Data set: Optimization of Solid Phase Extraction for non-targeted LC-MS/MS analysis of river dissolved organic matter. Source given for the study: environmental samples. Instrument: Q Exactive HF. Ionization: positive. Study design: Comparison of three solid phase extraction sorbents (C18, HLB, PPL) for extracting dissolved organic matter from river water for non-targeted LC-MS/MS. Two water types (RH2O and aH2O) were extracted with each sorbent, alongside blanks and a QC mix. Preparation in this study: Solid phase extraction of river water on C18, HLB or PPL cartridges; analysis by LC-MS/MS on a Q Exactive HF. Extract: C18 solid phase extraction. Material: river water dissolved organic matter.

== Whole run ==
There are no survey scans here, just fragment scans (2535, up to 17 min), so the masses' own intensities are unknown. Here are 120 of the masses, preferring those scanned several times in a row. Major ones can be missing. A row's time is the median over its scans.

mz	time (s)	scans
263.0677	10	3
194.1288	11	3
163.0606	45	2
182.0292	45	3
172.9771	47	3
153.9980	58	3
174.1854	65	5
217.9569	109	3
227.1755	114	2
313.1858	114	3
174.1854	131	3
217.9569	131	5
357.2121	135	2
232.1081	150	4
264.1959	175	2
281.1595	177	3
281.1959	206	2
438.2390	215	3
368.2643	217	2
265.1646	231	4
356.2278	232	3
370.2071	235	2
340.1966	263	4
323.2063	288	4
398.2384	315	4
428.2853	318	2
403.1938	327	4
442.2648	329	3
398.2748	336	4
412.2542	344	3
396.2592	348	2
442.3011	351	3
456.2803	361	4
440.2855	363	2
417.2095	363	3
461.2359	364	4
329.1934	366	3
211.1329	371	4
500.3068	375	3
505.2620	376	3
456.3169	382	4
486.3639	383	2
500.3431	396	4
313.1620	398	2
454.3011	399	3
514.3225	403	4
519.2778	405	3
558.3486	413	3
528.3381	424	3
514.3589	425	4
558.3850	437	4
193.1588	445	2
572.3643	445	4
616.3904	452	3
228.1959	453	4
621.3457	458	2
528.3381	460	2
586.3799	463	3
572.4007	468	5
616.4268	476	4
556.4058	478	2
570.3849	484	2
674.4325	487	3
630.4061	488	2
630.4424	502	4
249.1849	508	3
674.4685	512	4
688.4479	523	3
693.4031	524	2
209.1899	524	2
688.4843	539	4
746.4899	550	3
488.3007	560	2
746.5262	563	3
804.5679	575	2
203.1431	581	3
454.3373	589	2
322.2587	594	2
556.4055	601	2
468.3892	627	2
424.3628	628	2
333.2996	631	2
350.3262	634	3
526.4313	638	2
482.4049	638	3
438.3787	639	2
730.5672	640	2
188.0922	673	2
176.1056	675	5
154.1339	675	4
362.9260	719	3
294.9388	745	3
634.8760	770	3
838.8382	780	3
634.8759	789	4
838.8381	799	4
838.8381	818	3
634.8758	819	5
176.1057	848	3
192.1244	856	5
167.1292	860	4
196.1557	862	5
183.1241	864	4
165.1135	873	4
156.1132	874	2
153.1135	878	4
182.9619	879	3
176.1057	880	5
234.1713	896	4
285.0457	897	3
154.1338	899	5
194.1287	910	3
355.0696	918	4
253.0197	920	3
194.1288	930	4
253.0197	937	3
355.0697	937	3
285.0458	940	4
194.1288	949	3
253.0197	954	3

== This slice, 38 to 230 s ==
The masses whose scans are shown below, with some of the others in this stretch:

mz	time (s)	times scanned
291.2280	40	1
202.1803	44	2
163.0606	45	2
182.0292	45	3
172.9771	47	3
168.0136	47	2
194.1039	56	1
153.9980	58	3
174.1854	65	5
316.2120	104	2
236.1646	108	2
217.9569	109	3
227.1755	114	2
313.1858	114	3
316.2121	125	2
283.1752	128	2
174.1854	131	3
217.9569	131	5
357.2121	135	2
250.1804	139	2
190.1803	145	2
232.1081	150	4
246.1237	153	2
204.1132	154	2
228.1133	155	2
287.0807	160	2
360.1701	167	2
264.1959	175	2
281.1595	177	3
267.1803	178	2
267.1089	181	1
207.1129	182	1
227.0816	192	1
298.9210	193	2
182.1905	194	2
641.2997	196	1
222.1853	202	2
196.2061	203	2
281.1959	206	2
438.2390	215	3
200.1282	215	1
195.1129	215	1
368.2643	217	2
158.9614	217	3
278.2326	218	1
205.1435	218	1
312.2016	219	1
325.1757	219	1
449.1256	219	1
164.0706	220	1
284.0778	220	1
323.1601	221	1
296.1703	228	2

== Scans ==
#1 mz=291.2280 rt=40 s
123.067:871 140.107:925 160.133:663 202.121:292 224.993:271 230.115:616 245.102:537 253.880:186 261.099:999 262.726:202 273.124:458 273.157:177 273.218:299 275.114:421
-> Ion formula C14H31N2O4+; adduct and structure open. This scan alone may not settle the call.

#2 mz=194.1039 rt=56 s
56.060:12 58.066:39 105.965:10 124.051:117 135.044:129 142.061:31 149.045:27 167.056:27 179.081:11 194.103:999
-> C8H12N5O+; most likely C8H11N5O as [M+H]+. No structure assigned.

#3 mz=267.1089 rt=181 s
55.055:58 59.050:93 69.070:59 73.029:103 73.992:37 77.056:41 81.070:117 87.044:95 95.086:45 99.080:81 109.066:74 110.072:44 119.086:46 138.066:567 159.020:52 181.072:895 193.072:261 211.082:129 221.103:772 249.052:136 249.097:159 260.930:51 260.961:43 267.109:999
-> Likely 1-(3-carboxypropyl)-3,7-dimethylxanthine, Cn1cnc2c1c(=O)n(CCCC(=O)O)c(=O)n2C (C11H14N4O4, [M+H]+).
Structure candidates for C11H14N4O4 [M+H]+, most likely first: 75% 1-(3-carboxypropyl)-3,7-dimethylxanthine, Cn1cnc2c1c(=O)n(CCCC(=O)O)c(=O)n2C; 25% not listed
Peaks: m/z 267.109 C11H15N4O4+ precursor; m/z 221.103 C10H13N4O2+; m/z 211.082 C8H11N4O3+; m/z 193.072 C8H9N4O2+ (*Cn1c(=O)c2c(ncn2C)n(C)c1=O); m/z 181.072 C7H9N4O2+ (*n1c(=O)c2c(ncn2C)n(C)c1=O); m/z 138.066 C6H8N3O+; m/z 119.086 C9H11+; m/z 110.072 C5H8N3+; m/z 109.066 C7H9O+; m/z 99.080 C6H11O+; m/z 95.086 C7H11+; m/z 87.044 C4H7O2+ (*CCCC(=O)O); m/z 81.070 C6H9+; m/z 73.029 C3H5O2+; m/z 69.070 C5H9+; m/z 59.050 C3H7O+; m/z 55.055 C4H7+

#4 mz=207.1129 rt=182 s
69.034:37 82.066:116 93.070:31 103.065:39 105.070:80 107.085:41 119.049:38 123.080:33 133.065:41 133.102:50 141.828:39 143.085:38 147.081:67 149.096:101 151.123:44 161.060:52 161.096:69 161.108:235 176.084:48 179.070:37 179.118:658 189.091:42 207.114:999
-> Best ion formula, uncertain: C11H15N2O2+. This spectrum alone may not be enough to confirm it.
Structure candidates for C11H16N2O3 [M+H-H2O]+, most likely first: 10% O=C(O)C1CCCN1C(=O)C1=NCCCC1 (in silico); 90% not listed
Peaks: m/z 207.114 C11H15N2O2+ precursor; m/z 179.118 C10H15N2O+; m/z 161.108 C10H13N2+; m/z 161.060 C10H9O2+; m/z 151.123 C9H15N2+; m/z 149.096 C10H13O+; m/z 147.081 C10H11O+; m/z 133.102 C10H13+; m/z 133.065 C9H9O+; m/z 123.080 C8H11O+; m/z 119.049 C8H7O+; m/z 107.085 C8H11+; m/z 105.070 C8H9+; m/z 93.070 C7H9+; m/z 82.066 C5H8N+; m/z 69.034 C4H5O+

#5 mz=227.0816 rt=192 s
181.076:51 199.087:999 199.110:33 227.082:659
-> C13H11N2O2+; most likely C13H10N2O2 as [M+H]+. No structure assigned.
Peaks: m/z 227.082 C13H11N2O2+ precursor; m/z 199.087 C12H11N2O+; m/z 181.076 C12H9N2+

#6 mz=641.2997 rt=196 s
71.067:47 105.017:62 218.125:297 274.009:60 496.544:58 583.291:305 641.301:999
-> Best ion formula, uncertain: C26H50NaO16+. Another ion of the same compound would help confirm this.

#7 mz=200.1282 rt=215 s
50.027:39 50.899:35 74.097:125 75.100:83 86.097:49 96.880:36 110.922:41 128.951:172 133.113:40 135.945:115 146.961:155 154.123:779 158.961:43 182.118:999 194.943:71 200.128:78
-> Best ion formula, uncertain: C10H18NO3+. This spectrum alone may not be enough to confirm it.
Peaks: m/z 200.128 C10H18NO3+ precursor; m/z 182.118 C10H16NO2+; m/z 154.123 C9H16NO+; m/z 86.097 C5H12N+; m/z 74.097 C4H12N+

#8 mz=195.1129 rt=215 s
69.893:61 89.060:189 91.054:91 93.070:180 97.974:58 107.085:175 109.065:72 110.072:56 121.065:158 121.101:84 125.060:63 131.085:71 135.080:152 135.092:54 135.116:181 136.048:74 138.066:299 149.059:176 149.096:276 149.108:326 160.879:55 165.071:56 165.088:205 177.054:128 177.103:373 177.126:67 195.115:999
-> Losses from the precursor: H2O to 177.103, CH2O2 to 149.108, C2H4O2 to 135.092. Fragments with one fitting formula: 149.108 C9H13N2+, 149.096 C10H13O+, 138.066 C6H8N3O+, 135.092 C8H11N2+, 135.080 C9H11O+, 125.060 C7H9O2+, 121.101 C9H13+, 121.065 C8H9O+, 109.065 C7H9O+, 107.085 C8H11+, 93.070 C7H9+, 91.054 C7H7+, 89.060 C4H9O2+. Possible markers: 91.054 (benzyl or tropylium), 89.060 (polyethylene glycol unit). Formula: undetermined. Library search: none.

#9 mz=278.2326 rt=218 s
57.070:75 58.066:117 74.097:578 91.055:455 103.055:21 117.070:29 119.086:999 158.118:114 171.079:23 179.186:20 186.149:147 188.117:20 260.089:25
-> Best ion formula, uncertain: C14H32NO4+.
Peaks: m/z 119.086 C9H11+; m/z 91.055 C7H7+; m/z 74.097 C4H12N+; m/z 58.066 C3H8N+; m/z 57.070 C4H9+

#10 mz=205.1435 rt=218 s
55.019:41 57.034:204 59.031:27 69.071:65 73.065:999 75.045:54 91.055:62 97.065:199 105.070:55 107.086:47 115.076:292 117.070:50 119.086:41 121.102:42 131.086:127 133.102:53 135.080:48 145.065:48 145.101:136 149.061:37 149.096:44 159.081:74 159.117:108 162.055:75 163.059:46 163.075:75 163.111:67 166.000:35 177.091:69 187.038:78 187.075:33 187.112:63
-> C10H21O4+; most likely C10H20O4 as [M+H]+. No structure assigned.
Peaks: m/z 135.080 C9H11O+; m/z 133.102 C10H13+; m/z 121.102 C9H13+; m/z 119.086 C9H11+; m/z 117.070 C9H9+; m/z 115.076 C6H11O2+; m/z 107.086 C8H11+; m/z 105.070 C8H9+; m/z 97.065 C6H9O+; m/z 91.055 C7H7+; m/z 75.045 C3H7O2+; m/z 73.065 C4H9O+; m/z 69.071 C5H9+; m/z 57.034 C3H5O+; m/z 55.019 C3H3O+

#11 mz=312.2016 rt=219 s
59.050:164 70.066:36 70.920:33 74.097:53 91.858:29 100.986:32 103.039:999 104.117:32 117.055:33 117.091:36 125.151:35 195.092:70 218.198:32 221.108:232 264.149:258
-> C13H30NO7+; most likely C13H26O7 as [M+NH4]+. No structure assigned.
Peaks: m/z 103.039 C4H7O3+; m/z 59.050 C3H7O+

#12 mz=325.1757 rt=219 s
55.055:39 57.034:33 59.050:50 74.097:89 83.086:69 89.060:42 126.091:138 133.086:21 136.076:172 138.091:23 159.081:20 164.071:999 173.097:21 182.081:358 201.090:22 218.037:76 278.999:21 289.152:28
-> Best ion formula, uncertain: C16H25N2O5+. This spectrum alone may not be enough to confirm it.
Peaks: m/z 182.081 C9H12NO3+; m/z 164.071 C9H10NO2+; m/z 136.076 C8H10NO+; m/z 126.091 C7H12NO+; m/z 89.060 C4H9O2+; m/z 83.086 C6H11+; m/z 74.097 C4H12N+; m/z 59.050 C3H7O+

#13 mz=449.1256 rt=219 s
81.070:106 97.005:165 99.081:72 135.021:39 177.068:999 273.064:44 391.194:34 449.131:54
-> [M+H]+ of C15H31O9P3; best candidate, uncertain: CCC1(COP(C)(=O)OCC2(CC)COP(C)(=O)OC2)COP(C)(=O)OC1.
Structure candidates for C15H31O9P3 [M+H]+, most likely first: 67% CCC1(COP(C)(=O)OCC2(CC)COP(C)(=O)OC2)COP(C)(=O)OC1; 33% not listed
Peaks: m/z 449.131 C15H32O9P3+ precursor; m/z 177.068 C7H14O3P+; m/z 99.081 C6H11O+; m/z 97.005 CH6O3P+; m/z 81.070 C6H9+

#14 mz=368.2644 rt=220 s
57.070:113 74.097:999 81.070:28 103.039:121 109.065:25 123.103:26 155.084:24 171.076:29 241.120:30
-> Fragments with one fitting formula: 103.039 C4H7O3+, 57.070 C4H9+. Formula: undetermined. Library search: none.

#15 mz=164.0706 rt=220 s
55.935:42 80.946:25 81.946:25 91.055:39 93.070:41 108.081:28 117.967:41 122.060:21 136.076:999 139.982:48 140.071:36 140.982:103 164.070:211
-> Ion formula C9H10NO2+; adduct and structure open. This scan alone may not settle the call.
Peaks: m/z 164.070 C9H10NO2+ precursor; m/z 136.076 C8H10NO+; m/z 93.070 C7H9+

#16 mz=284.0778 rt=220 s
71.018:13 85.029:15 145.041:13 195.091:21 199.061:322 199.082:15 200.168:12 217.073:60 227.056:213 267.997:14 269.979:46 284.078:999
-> C13H10N5O3+; most likely C13H9N5O3 as [M+H]+. No structure assigned.
Peaks: m/z 284.078 C13H10N5O3+ precursor; m/z 227.056 C11H7N4O2+; m/z 217.073 C10H9N4O2+; m/z 199.061 C10H7N4O+; m/z 85.029 C4H5O2+

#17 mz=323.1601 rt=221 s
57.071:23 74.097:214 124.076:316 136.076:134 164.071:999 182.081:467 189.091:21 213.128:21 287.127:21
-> Best ion formula, uncertain: C16H23N2O5+.
Peaks: m/z 182.081 C9H12NO3+; m/z 164.071 C9H10NO2+; m/z 136.076 C8H10NO+; m/z 124.076 C7H10NO+; m/z 74.097 C4H12N+

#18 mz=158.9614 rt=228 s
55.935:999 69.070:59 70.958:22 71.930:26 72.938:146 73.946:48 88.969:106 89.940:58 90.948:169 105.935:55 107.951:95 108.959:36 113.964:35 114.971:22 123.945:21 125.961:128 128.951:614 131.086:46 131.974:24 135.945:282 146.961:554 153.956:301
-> Reads as salt cluster ion.

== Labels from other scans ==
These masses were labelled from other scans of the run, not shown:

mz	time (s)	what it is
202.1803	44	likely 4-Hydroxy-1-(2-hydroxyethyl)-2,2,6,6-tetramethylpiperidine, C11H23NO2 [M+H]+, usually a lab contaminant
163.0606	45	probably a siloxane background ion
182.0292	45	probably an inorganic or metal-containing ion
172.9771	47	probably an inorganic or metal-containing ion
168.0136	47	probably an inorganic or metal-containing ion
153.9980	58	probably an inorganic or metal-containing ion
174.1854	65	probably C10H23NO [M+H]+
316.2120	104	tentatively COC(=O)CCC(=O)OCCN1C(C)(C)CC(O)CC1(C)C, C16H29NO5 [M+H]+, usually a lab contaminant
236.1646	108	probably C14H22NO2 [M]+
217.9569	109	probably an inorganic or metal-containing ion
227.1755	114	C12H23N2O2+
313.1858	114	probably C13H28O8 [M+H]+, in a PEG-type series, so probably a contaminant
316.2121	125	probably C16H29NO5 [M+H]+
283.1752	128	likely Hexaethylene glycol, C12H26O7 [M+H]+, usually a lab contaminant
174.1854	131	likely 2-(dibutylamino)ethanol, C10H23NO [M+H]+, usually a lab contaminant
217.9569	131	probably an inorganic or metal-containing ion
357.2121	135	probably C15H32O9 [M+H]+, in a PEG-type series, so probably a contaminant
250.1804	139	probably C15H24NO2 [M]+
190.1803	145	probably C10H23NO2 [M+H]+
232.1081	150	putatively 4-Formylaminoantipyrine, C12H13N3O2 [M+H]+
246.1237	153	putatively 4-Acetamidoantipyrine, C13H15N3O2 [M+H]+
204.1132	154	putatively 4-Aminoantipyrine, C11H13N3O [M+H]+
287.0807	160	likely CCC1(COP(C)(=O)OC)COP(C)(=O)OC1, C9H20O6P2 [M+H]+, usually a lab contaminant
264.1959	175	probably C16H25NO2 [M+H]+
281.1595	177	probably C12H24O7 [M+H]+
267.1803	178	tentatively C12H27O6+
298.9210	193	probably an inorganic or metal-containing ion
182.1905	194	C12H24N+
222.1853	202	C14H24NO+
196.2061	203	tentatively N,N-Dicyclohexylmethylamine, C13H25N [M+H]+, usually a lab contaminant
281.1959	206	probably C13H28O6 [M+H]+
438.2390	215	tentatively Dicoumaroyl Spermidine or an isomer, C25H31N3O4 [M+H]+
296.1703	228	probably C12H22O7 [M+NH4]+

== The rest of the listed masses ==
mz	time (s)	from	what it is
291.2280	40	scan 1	probably C14H31N2O4+
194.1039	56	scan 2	probably C8H11N5O [M+H]+
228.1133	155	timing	probably [M+H-H2O]+ of the molecule that gives 246.1237 (putatively 4-Acetamidoantipyrine)
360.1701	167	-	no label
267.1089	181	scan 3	likely 1-(3-carboxypropyl)-3,7-dimethylxanthine, C11H14N4O4 [M+H]+
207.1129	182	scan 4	tentatively C11H15N2O2+
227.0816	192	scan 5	probably C13H10N2O2 [M+H]+
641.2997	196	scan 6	tentatively C26H50NaO16+
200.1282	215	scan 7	tentatively C10H18NO3+
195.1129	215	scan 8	no label
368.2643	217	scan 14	no label
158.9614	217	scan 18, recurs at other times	probably a salt cluster ion (perhaps background, or a peak's tail)
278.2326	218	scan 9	tentatively C14H32NO4+
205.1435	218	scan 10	probably C10H20O4 [M+H]+
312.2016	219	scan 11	probably C13H26O7 [M+NH4]+
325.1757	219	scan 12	tentatively C16H25N2O5+
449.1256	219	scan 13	tentatively CCC1(COP(C)(=O)OCC2(CC)COP(C)(=O)OC2)COP(C)(=O)OC1, C15H31O9P3 [M+H]+, usually a lab contaminant
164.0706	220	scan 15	probably C9H10NO2+
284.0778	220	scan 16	probably C13H9N5O3 [M+H]+
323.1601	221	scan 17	tentatively C16H23N2O5+

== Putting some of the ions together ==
- At 153 s, 2 masses probably come from one molecule, putatively 4-Acetamidoantipyrine (C13H15N3O2): 246.1237 [M+H]+ and 228.1133 [M+H-H2O]+.